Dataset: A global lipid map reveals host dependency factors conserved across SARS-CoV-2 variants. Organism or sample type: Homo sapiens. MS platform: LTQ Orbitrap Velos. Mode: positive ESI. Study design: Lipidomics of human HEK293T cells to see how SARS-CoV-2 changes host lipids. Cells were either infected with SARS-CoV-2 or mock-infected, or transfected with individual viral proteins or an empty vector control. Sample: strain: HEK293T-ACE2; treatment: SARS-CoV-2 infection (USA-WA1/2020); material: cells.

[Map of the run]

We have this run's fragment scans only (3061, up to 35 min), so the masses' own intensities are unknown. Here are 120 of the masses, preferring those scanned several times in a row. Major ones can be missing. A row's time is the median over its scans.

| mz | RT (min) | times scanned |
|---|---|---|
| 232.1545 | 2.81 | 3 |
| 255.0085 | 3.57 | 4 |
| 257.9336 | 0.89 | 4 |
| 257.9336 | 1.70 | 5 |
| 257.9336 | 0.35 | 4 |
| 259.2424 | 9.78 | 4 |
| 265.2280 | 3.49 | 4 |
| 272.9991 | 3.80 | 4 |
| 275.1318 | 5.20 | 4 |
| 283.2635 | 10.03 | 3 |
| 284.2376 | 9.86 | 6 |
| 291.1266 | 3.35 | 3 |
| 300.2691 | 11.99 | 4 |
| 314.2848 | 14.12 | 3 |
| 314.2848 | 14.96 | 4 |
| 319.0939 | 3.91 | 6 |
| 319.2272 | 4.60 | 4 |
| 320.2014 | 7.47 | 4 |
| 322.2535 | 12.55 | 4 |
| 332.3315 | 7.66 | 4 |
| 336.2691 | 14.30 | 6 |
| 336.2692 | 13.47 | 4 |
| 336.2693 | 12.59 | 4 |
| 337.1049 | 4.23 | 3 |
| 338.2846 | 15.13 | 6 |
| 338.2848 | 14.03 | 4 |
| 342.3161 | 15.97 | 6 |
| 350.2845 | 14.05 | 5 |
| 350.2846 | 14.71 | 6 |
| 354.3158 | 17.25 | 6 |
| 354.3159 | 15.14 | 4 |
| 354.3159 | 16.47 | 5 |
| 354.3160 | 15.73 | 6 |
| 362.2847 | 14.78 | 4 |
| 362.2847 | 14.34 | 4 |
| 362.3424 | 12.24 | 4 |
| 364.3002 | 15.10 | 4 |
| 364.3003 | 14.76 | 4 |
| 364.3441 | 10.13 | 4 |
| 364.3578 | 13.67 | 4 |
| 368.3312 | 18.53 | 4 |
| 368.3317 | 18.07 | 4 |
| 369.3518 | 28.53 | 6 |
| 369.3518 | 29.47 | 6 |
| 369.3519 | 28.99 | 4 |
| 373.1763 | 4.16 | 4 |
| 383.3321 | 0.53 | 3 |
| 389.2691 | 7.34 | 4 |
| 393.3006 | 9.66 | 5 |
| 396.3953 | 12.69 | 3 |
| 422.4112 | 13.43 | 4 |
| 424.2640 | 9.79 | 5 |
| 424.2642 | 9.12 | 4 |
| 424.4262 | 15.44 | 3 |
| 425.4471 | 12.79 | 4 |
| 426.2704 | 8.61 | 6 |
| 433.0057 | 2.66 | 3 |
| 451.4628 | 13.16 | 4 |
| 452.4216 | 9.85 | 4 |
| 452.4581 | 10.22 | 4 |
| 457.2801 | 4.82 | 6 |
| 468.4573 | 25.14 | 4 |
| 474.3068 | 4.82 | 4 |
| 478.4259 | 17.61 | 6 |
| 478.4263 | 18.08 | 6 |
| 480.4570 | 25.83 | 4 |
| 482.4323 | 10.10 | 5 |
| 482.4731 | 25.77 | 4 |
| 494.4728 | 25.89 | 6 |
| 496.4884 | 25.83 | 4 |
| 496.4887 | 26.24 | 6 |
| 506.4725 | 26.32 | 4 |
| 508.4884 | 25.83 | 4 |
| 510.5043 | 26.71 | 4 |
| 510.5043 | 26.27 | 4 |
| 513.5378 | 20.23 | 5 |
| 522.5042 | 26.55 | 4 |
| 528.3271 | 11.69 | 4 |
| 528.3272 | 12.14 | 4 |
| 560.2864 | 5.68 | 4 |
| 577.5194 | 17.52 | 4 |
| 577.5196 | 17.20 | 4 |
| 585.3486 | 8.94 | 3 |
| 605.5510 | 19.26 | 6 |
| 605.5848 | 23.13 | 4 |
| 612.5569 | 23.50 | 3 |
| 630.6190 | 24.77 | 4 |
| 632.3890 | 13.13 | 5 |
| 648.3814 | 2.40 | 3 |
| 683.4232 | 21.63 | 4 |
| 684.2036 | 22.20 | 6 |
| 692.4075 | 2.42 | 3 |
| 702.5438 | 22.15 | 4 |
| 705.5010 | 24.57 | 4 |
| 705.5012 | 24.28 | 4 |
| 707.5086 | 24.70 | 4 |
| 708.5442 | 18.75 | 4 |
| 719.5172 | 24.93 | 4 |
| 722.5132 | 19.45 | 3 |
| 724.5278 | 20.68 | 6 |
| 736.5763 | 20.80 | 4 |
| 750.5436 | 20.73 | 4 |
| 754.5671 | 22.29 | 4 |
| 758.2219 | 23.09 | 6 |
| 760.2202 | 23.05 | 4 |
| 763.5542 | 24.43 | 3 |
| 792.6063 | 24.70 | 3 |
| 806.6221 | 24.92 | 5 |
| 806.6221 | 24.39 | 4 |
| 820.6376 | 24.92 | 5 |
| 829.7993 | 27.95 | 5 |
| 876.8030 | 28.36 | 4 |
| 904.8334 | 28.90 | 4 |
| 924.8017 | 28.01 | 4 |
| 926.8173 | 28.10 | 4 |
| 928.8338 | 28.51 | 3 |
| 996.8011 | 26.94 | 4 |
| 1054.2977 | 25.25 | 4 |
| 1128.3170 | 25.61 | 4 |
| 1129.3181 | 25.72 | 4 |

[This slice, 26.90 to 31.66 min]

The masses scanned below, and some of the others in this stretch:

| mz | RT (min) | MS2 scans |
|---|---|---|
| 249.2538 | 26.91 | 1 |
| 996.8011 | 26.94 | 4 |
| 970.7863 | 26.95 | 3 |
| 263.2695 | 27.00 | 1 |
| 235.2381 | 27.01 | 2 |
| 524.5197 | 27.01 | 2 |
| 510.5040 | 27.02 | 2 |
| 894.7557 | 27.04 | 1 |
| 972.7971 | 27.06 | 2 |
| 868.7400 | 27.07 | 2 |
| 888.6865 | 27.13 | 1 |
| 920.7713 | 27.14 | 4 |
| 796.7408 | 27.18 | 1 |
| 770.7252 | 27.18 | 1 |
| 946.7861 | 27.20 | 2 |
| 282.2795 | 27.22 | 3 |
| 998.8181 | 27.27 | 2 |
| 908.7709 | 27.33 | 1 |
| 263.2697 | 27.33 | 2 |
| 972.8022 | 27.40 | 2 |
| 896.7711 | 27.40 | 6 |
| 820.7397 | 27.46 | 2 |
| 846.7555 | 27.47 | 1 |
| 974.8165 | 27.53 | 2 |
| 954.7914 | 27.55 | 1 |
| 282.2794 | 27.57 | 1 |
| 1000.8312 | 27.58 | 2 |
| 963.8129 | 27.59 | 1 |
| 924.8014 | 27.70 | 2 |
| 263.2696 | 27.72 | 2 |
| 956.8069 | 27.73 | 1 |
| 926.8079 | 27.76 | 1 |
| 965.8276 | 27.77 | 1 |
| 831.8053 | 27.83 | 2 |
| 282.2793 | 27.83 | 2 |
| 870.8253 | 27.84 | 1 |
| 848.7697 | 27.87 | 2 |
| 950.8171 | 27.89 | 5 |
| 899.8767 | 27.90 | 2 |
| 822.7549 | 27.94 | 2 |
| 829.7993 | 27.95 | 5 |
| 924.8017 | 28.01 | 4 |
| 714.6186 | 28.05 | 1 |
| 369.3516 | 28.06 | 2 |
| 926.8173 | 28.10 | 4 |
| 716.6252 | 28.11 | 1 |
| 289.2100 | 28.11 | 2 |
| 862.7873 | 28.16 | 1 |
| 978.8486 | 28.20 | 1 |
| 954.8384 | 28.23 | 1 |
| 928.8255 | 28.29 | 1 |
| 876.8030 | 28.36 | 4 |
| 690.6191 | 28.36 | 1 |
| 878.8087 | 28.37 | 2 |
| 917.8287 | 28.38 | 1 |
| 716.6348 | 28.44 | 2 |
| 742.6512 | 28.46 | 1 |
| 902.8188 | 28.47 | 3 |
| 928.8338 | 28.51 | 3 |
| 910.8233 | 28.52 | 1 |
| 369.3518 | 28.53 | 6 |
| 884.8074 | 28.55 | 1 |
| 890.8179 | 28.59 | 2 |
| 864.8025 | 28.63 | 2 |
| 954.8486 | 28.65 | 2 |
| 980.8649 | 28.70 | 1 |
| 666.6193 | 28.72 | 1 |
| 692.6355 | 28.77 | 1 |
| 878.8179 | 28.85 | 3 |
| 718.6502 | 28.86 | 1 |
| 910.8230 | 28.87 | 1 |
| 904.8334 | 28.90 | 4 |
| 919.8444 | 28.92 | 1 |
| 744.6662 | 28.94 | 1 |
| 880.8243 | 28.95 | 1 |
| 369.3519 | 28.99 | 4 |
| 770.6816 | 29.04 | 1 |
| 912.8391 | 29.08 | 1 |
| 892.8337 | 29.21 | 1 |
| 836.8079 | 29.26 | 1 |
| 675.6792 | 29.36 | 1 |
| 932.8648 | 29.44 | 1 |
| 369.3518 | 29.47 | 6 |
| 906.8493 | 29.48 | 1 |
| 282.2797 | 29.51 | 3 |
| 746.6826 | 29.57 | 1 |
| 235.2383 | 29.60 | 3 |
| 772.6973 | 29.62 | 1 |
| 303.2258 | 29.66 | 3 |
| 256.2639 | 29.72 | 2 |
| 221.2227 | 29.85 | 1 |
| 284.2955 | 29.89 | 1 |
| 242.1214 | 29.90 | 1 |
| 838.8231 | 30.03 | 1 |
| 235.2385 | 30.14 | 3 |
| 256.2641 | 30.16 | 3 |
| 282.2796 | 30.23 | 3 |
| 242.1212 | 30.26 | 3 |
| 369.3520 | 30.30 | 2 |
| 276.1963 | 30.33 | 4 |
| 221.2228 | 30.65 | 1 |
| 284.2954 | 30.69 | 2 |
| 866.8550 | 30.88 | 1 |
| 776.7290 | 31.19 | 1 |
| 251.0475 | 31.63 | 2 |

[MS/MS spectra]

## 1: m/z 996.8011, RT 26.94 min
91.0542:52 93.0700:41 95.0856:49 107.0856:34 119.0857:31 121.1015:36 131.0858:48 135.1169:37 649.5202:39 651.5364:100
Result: Level 3: TG 62:12 | C65H102O6 | [M+NH4]+. Sum composition; the individual chains are not resolved.
Annotated peaks: 91.0542 = C7H7+; 93.0700 = C7H9+; 95.0856 = C7H11+; 107.0856 = C8H11+; 119.0857 = C9H11+; 121.1015 = C9H13+; 131.0858 = C10H11+; 135.1169 = C10H15+; 649.5202 = C43H69O4+; 651.5364 = C43H71O4+

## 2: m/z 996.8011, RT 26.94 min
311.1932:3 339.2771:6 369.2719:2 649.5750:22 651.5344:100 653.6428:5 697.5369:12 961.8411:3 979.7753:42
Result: Likely formula C65H102O6 ([M+NH4]+, ion C65H106NO6+). Likely class: Glycerolipids.
Annotated peaks: 651.5344 = C43H71O4+; 979.7753 = C65H103O6+ (loss of NH3)

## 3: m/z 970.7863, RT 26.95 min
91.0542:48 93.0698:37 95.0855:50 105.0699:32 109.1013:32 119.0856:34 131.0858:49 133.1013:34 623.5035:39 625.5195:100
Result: Level 3: TG 60:11 | C63H100O6 | [M+NH4]+.
Annotated peaks: 91.0542 = C7H7+; 93.0698 = C7H9+; 95.0855 = C7H11+; 105.0699 = C8H9+; 109.1013 = C8H13+; 119.0856 = C9H11+; 131.0858 = C10H11+; 133.1013 = C10H13+; 623.5035 = C41H67O4+; 625.5195 = C41H69O4+

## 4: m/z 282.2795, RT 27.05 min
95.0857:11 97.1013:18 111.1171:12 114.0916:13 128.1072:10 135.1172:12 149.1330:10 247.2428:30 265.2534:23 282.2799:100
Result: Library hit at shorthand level: FA 18:1 amide | C18H35NO | [M+H]+.
Annotated peaks: 95.0857 = C7H11+; 97.1013 = C7H13+; 111.1171 = C8H15+; 114.0916 = C6H12NO+; 128.1072 = C7H14NO+; 135.1172 = C10H15+; 149.1330 = C11H17+; 247.2428 = C18H31+ (loss of H2O + NH3); 265.2534 = C18H33O+ (loss of NH3); 282.2799 = C18H36NO+ precursor

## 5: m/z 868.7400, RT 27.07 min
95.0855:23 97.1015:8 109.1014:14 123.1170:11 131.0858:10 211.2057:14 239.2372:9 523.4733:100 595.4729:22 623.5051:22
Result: triacylglycerol; TG 52:6; C55H94O6; [M+NH4]+. Only the total of carbons and double bonds is known.
Annotated peaks: 95.0855 = C7H11+; 97.1015 = C7H13+; 109.1014 = C8H13+; 123.1170 = C9H15+; 131.0858 = C10H11+; 211.2057 = C14H27O+; 239.2372 = C16H31O+; 523.4733 = C33H63O4+; 595.4729 = C39H63O4+; 623.5051 = C41H67O4+

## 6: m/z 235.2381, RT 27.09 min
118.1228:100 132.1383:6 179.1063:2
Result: The ion is C12H31N2O2+.
Annotated peaks: 118.1228 = C6H16NO+; 132.1383 = C7H18NO+

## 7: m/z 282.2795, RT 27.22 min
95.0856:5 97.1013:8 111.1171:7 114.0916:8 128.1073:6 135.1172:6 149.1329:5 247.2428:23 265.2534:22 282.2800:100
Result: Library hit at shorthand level: FA 18:1 amide | C18H35NO | [M+H]+.
Annotated peaks: 95.0856 = C7H11+; 97.1013 = C7H13+; 111.1171 = C8H15+; 114.0916 = C6H12NO+; 128.1073 = C7H14NO+; 135.1172 = C10H15+; 149.1329 = C11H17+; 247.2428 = C18H31+ (loss of H2O + NH3); 265.2534 = C18H33O+ (loss of NH3); 282.2800 = C18H36NO+ precursor

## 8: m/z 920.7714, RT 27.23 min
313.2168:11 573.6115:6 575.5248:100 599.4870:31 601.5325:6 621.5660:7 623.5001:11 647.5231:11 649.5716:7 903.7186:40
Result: Likely formula C59H98O6 ([M+NH4]+, ion C59H102NO6+).
Annotated peaks: 313.2168 = C21H29O2+; 575.5248 = C34H71O6+; 647.5231 = C40H71O6+

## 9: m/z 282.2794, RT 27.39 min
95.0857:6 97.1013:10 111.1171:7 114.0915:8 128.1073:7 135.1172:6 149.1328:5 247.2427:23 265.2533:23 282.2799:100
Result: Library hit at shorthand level: FA 18:1 amide | C18H35NO | [M+H]+.
Annotated peaks: 95.0857 = C7H11+; 97.1013 = C7H13+; 111.1171 = C8H15+; 114.0915 = C6H12NO+; 128.1073 = C7H14NO+; 135.1172 = C10H15+; 149.1328 = C11H17+; 247.2427 = C18H31+ (loss of H2O + NH3); 265.2533 = C18H33O+ (loss of NH3); 282.2799 = C18H36NO+ precursor

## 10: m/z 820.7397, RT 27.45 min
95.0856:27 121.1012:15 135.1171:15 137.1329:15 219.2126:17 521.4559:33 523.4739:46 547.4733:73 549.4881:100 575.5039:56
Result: Level 3: TG 48:2 | C51H94O6 | [M+NH4]+.
Annotated peaks: 95.0856 = C7H11+; 121.1012 = C9H13+; 135.1171 = C10H15+; 137.1329 = C10H17+; 521.4559 = C33H61O4+; 523.4739 = C33H63O4+; 547.4733 = C35H63O4+; 549.4881 = C35H65O4+; 575.5039 = C37H67O4+

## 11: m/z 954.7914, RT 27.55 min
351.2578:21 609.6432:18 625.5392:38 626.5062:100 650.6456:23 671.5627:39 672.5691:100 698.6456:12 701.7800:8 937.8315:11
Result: The ion is C63H104NO5+. Another ion of the same compound would help confirm this.
Annotated peaks: 351.2578 = C24H33NO+•; 626.5062 = C44H66O2+•; 650.6456 = C42H84NO3+; 671.5627 = C43H75O5+; 672.5691 = C43H76O5+•; 698.6456 = C46H84NO3+

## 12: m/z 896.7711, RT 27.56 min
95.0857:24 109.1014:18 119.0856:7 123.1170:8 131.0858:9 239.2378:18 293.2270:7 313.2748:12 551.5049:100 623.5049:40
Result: triacylglycerol; TG 54:6; C57H98O6; [M+NH4]+.
Annotated peaks: 95.0857 = C7H11+; 109.1014 = C8H13+; 119.0856 = C9H11+; 123.1170 = C9H15+; 131.0858 = C10H11+; 239.2378 = C16H31O+; 293.2270 = C22H29+; 313.2748 = C19H37O3+; 551.5049 = C35H67O4+; 623.5049 = C41H67O4+

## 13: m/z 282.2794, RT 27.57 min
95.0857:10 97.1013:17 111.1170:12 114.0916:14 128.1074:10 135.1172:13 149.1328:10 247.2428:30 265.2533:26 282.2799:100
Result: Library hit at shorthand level: FA 18:1 amide | C18H35NO | [M+H]+. The chain is known only by its carbons and double bonds.
Annotated peaks: 95.0857 = C7H11+; 97.1013 = C7H13+; 111.1170 = C8H15+; 114.0916 = C6H12NO+; 128.1074 = C7H14NO+; 135.1172 = C10H15+; 149.1328 = C11H17+; 247.2428 = C18H31+ (loss of H2O + NH3); 265.2533 = C18H33O+ (loss of NH3); 282.2799 = C18H36NO+ precursor

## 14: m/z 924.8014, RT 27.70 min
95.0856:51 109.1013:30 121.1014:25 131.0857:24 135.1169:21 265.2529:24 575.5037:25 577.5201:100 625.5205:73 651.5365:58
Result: triacylglycerol; TG 56:6; C59H102O6; [M+NH4]+.
Annotated peaks: 95.0856 = C7H11+; 109.1013 = C8H13+; 121.1014 = C9H13+; 131.0857 = C10H11+; 135.1169 = C10H15+; 265.2529 = C18H33O+; 575.5037 = C37H67O4+; 577.5201 = C37H69O4+; 625.5205 = C41H69O4+; 651.5365 = C43H71O4+

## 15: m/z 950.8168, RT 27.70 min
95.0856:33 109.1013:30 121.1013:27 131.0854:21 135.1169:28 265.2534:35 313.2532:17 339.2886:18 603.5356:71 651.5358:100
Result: Level 3: TG 58:7 | C61H104O6 | [M+NH4]+.
Annotated peaks: 95.0856 = C7H11+; 109.1013 = C8H13+; 121.1013 = C9H13+; 131.0854 = C10H11+; 135.1169 = C10H15+; 265.2534 = C18H33O+; 313.2532 = C22H33O+; 603.5356 = C39H71O4+; 651.5358 = C43H71O4+

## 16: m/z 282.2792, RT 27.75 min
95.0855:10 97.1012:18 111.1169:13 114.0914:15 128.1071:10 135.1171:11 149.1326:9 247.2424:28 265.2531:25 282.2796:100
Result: Lipid FA 18:1 amide (C18H35NO, [M+H]+), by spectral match.
Annotated peaks: 95.0855 = C7H11+; 97.1012 = C7H13+; 111.1169 = C8H15+; 114.0914 = C6H12NO+; 128.1071 = C7H14NO+; 135.1171 = C10H15+; 149.1326 = C11H17+; 247.2424 = C18H31+ (loss of H2O + NH3); 265.2531 = C18H33O+ (loss of NH3); 282.2796 = C18H36NO+ precursor

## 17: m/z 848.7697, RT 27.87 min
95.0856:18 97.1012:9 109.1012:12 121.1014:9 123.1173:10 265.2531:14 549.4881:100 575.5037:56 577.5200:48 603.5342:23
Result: Lipid: TG 50:2 (C53H98O6, [M+NH4]+).
Annotated peaks: 95.0856 = C7H11+; 97.1012 = C7H13+; 109.1012 = C8H13+; 121.1014 = C9H13+; 123.1173 = C9H15+; 265.2531 = C18H33O+; 549.4881 = C35H65O4+; 575.5037 = C37H67O4+; 577.5200 = C37H69O4+; 603.5342 = C39H71O4+

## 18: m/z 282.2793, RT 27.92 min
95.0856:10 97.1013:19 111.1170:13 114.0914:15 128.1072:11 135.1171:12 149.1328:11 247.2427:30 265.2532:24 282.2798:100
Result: FA 18:1 amide, C18H35NO, [M+H]+ (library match). Double-bond position and branching are not determined.
Annotated peaks: 95.0856 = C7H11+; 97.1013 = C7H13+; 111.1170 = C8H15+; 114.0914 = C6H12NO+; 128.1072 = C7H14NO+; 135.1171 = C10H15+; 149.1328 = C11H17+; 247.2427 = C18H31+ (loss of H2O + NH3); 265.2532 = C18H33O+ (loss of NH3); 282.2798 = C18H36NO+ precursor

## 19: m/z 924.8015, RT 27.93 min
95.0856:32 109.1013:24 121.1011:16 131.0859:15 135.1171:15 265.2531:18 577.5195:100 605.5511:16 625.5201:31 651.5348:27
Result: [M+NH4]+ of TG 56:6, C59H102O6 (rule-based lipid annotation).
Annotated peaks: 95.0856 = C7H11+; 109.1013 = C8H13+; 121.1011 = C9H13+; 131.0859 = C10H11+; 135.1171 = C10H15+; 265.2531 = C18H33O+; 577.5195 = C37H69O4+; 605.5511 = C39H73O4+; 625.5201 = C41H69O4+; 651.5348 = C43H71O4+

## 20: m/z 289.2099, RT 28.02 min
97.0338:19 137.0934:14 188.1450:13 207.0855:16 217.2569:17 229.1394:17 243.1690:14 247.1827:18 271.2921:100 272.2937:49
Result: Precursor loses C2H6O to 243.1690.

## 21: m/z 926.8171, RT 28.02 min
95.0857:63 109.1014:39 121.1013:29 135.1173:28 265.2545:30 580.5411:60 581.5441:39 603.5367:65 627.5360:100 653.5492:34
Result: The ion is C59H108NO6+.
Annotated peaks: 95.0857 = C7H11+; 109.1014 = C8H13+; 121.1013 = C9H13+; 135.1173 = C10H15+; 603.5367 = C39H71O4+; 627.5360 = C41H71O4+; 653.5492 = C43H73O4+

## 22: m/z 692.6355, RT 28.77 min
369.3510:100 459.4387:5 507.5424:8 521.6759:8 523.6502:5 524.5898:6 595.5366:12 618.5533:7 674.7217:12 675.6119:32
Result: Lipid: CE 20:3 (C47H78O2, [M+NH4]+).
Annotated peaks: 369.3510 = C27H45+

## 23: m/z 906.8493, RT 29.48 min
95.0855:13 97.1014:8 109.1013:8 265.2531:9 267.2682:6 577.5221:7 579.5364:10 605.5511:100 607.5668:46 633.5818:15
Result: Lipid: TG 54:1 (C57H108O6, [M+NH4]+).
Annotated peaks: 95.0855 = C7H11+; 97.1014 = C7H13+; 109.1013 = C8H13+; 265.2531 = C18H33O+; 267.2682 = C18H35O+; 577.5221 = C37H69O4+; 579.5364 = C37H71O4+; 605.5511 = C39H73O4+; 607.5668 = C39H75O4+; 633.5818 = C41H77O4+

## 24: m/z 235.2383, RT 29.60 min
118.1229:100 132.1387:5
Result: Ion formula probably C12H31N2O2+.
Annotated peaks: 118.1229 = C6H16NO+; 132.1387 = C7H18NO+

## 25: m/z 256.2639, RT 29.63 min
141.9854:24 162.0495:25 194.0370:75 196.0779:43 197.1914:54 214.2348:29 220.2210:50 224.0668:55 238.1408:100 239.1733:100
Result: Ion formula probably C16H34NO+. Much of the strong signal is not assigned to this ion.

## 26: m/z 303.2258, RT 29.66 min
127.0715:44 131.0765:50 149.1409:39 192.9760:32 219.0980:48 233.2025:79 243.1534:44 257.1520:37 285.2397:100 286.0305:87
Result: Ion formula probably C13H32N2NaO4+. Another ion of the same compound would help confirm this. Much of the strong signal is not assigned to this ion.

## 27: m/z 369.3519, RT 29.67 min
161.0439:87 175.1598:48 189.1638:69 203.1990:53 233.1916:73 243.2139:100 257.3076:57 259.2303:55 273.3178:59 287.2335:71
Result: The ion is C27H45+. A better scan would help confirm this. Much of the strong signal is not assigned to this ion.

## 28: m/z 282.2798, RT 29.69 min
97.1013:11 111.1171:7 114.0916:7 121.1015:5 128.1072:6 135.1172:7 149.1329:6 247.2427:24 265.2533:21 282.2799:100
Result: Tentatively the lipid FA 18:1 amide (C18H35NO, [M+H]+).
Annotated peaks: 97.1013 = C7H13+; 111.1171 = C8H15+; 114.0916 = C6H12NO+; 121.1015 = C9H13+; 128.1072 = C7H14NO+; 135.1172 = C10H15+; 149.1329 = C11H17+; 247.2427 = C18H31+ (loss of H2O + NH3); 265.2533 = C18H33O+ (loss of NH3); 282.2799 = C18H36NO+ precursor

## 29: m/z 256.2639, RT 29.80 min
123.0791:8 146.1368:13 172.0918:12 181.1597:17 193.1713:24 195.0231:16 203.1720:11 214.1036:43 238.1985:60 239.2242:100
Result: Ion formula probably C16H34NO+. Much of the strong signal is not assigned to this ion.

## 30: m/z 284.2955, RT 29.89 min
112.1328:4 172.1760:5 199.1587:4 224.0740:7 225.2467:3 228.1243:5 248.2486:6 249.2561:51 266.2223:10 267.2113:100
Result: Ion formula probably C18H38NO+. Much of the strong signal is not assigned to this ion.

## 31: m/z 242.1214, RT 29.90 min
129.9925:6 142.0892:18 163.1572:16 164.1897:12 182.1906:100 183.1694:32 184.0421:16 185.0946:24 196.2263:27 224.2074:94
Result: Ion formula probably C12H20NO2S+. A better scan would help confirm this. Much of the strong signal is not assigned to this ion.

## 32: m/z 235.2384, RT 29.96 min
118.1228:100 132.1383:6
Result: Ion formula probably C12H31N2O2+.
Annotated peaks: 118.1228 = C6H16NO+; 132.1383 = C7H18NO+

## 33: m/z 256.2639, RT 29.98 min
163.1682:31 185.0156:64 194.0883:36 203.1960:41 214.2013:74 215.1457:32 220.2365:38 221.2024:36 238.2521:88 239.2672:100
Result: Ion formula probably C16H34NO+. Much of the strong signal is not assigned to this ion.

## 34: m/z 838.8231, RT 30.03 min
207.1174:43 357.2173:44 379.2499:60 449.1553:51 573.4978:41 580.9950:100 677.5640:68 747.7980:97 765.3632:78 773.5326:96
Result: Ion formula probably C53H108NO5+.

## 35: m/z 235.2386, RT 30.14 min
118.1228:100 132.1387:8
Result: Ion formula probably C12H31N2O2+.
Annotated peaks: 118.1228 = C6H16NO+; 132.1387 = C7H18NO+

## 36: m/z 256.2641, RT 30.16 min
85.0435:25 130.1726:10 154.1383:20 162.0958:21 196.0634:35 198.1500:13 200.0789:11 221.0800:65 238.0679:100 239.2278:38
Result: Ion formula probably C16H34NO+. A better scan would help confirm this. Much of the strong signal is not assigned to this ion.

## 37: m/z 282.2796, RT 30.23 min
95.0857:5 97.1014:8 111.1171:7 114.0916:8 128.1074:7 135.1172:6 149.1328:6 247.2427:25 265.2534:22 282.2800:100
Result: Tentatively the lipid FA 18:1 amide (C18H35NO, [M+H]+).
Annotated peaks: 95.0857 = C7H11+; 97.1014 = C7H13+; 111.1171 = C8H15+; 114.0916 = C6H12NO+; 128.1074 = C7H14NO+; 135.1172 = C10H15+; 149.1328 = C11H17+; 247.2427 = C18H31+ (loss of H2O + NH3); 265.2534 = C18H33O+ (loss of NH3); 282.2800 = C18H36NO+ precursor

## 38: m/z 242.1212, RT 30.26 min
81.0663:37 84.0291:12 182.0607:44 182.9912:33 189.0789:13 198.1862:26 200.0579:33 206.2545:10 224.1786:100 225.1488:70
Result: Ion formula probably C12H20NO2S+. A better scan would help confirm this. Much of the strong signal is not assigned to this ion.

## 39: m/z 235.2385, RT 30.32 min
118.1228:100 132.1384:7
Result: Ion formula probably C12H31N2O2+.
Annotated peaks: 118.1228 = C6H16NO+; 132.1384 = C7H18NO+

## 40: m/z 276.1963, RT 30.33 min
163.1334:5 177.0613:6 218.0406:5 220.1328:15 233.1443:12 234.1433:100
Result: The ion is C17H26NO2+. A better scan would help confirm this. Much of the strong signal is not assigned to this ion.

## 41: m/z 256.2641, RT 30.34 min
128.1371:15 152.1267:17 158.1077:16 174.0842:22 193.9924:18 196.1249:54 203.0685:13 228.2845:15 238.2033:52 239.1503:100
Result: Ion formula probably C16H34NO+. A better scan would help confirm this. Much of the strong signal is not assigned to this ion.

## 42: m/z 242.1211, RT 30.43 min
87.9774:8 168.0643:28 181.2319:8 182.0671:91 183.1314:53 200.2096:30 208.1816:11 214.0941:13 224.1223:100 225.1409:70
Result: Ion formula probably C12H20NO2S+. A better scan would help confirm this. Much of the strong signal is not assigned to this ion.

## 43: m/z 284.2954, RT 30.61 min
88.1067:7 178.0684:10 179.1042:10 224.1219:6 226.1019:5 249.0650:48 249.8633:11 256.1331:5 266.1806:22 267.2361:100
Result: Ion formula probably C18H38NO+. Much of the strong signal is not assigned to this ion.

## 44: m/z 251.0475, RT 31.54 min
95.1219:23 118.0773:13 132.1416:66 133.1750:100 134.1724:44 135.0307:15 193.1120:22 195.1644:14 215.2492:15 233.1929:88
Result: No confident match or formula.

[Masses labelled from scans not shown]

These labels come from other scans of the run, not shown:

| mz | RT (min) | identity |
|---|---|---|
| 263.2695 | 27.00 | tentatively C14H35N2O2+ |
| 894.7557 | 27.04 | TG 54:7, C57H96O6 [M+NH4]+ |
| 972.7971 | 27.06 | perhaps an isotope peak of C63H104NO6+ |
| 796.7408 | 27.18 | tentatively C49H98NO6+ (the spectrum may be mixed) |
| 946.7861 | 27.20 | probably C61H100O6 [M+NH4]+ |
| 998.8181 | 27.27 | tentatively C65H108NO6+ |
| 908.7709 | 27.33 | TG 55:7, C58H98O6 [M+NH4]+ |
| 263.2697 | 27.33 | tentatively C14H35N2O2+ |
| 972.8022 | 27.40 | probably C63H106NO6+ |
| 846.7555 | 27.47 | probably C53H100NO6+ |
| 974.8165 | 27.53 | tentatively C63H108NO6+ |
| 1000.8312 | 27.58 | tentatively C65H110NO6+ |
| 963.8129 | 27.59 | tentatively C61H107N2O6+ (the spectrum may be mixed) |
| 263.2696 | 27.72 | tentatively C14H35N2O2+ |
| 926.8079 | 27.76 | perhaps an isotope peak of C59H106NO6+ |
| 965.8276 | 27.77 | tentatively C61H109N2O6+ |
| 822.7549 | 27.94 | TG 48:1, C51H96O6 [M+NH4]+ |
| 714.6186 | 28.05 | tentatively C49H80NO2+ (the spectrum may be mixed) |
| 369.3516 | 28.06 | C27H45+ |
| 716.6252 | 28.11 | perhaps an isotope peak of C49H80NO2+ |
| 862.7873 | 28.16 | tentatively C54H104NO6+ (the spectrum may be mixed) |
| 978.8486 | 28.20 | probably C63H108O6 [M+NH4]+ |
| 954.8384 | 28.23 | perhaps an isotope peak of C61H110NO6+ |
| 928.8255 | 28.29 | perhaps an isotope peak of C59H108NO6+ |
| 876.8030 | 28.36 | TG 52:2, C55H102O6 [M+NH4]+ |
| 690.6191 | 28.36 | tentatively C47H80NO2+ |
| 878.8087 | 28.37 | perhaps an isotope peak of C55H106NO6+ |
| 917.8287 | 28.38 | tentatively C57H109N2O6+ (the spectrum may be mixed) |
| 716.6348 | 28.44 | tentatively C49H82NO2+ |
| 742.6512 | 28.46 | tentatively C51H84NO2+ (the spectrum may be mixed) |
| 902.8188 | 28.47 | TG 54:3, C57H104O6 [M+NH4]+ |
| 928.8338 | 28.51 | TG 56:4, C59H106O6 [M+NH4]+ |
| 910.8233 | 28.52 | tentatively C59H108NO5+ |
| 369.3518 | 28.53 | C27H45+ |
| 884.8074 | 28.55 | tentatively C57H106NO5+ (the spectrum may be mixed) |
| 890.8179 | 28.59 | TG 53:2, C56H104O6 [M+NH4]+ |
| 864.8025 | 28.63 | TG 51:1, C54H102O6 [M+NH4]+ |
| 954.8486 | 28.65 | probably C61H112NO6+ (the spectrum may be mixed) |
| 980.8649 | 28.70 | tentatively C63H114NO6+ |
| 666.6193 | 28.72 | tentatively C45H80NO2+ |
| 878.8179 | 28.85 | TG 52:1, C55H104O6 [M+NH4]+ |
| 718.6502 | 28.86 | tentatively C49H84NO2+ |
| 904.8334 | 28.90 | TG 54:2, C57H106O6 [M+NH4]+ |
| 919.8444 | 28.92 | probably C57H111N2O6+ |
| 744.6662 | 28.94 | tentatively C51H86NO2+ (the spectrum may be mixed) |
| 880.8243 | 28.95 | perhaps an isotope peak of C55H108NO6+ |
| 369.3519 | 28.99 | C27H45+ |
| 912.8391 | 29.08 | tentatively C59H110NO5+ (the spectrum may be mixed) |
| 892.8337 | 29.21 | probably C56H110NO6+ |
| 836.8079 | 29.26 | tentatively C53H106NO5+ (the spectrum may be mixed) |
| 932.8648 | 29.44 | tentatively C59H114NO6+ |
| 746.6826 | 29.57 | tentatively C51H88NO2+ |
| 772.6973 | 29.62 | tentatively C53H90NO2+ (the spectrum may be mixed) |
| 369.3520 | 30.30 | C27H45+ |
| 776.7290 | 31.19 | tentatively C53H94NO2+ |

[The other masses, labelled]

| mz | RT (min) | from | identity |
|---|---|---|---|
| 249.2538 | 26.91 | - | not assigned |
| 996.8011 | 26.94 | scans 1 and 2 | TG 62:12, C65H102O6 [M+NH4]+ |
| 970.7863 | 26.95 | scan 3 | TG 60:11, C63H100O6 [M+NH4]+ |
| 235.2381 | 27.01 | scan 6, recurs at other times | C12H31N2O2+ (perhaps background, or a peak's tail) |
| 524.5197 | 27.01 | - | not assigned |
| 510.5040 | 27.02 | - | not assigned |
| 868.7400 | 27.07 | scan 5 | TG 52:6, C55H94O6 [M+NH4]+ |
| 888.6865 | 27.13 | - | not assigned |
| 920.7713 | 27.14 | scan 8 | probably C59H98O6 [M+NH4]+ |
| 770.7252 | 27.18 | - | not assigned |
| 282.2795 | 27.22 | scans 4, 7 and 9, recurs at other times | putatively FA 18:1 amide, C18H35NO [M+H]+, usually a lab contaminant (perhaps background, or a peak's tail) |
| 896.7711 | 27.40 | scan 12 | TG 54:6, C57H98O6 [M+NH4]+ |
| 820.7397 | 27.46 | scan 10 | TG 48:2, C51H94O6 [M+NH4]+ |
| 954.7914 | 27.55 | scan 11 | probably C63H104NO5+ |
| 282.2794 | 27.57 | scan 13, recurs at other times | putatively FA 18:1 amide, C18H35NO [M+H]+, usually a lab contaminant (perhaps background, or a peak's tail) |
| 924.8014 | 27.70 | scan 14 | TG 56:6, C59H102O6 [M+NH4]+ |
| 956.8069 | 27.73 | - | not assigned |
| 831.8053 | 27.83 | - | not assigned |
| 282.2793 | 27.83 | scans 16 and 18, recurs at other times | putatively FA 18:1 amide, C18H35NO [M+H]+, usually a lab contaminant (perhaps background, or a peak's tail) |
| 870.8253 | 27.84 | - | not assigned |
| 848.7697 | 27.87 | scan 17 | TG 50:2, C53H98O6 [M+NH4]+ |
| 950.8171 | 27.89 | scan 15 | TG 58:7, C61H104O6 [M+NH4]+ |
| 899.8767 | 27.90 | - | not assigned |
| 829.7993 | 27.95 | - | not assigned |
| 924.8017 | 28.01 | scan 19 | TG 56:6, C59H102O6 [M+NH4]+ |
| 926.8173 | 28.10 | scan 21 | C59H108NO6+ |
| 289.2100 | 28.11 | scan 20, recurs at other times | not assigned (perhaps background, or a peak's tail) |
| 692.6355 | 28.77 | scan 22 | CE 20:3, C47H78O2 [M+NH4]+ |
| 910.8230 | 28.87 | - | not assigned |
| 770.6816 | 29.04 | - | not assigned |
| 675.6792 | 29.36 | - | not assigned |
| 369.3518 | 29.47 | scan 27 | probably C27H45+ (the spectrum may be mixed) |
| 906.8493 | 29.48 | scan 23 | TG 54:1, C57H108O6 [M+NH4]+ |
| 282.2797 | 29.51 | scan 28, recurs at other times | tentatively FA 18:1 amide, C18H35NO [M+H]+, usually a lab contaminant (perhaps background, or a peak's tail) |
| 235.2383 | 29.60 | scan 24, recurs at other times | tentatively C12H31N2O2+ (perhaps background, or a peak's tail) |
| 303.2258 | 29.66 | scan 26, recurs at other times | tentatively C13H32N2NaO4+ (the spectrum may be mixed) (perhaps background, or a peak's tail) |
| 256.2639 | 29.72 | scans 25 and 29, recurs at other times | tentatively C16H34NO+ (the spectrum may be mixed) (perhaps background, or a peak's tail) |
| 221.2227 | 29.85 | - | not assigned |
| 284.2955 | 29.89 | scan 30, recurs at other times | tentatively C18H38NO+ (the spectrum may be mixed) (perhaps background, or a peak's tail) |
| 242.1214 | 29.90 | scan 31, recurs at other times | tentatively C12H20NO2S+ (the spectrum may be mixed) (perhaps background, or a peak's tail) |
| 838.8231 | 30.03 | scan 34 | tentatively C53H108NO5+ |
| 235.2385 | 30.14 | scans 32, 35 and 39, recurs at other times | tentatively C12H31N2O2+ (perhaps background, or a peak's tail) |
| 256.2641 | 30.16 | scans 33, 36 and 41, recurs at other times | tentatively C16H34NO+ (the spectrum may be mixed) (perhaps background, or a peak's tail) |
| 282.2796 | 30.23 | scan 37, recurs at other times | tentatively FA 18:1 amide, C18H35NO [M+H]+, usually a lab contaminant (perhaps background, or a peak's tail) |
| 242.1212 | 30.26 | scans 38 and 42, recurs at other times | tentatively C12H20NO2S+ (the spectrum may be mixed) (perhaps background, or a peak's tail) |
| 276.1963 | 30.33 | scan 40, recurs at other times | probably C17H26NO2+ (the spectrum may be mixed) (perhaps background, or a peak's tail) |
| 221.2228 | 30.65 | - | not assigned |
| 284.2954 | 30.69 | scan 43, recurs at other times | tentatively C18H38NO+ (the spectrum may be mixed) (perhaps background, or a peak's tail) |
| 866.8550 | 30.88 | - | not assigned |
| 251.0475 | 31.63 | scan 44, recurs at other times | not assigned (perhaps background, or a peak's tail) |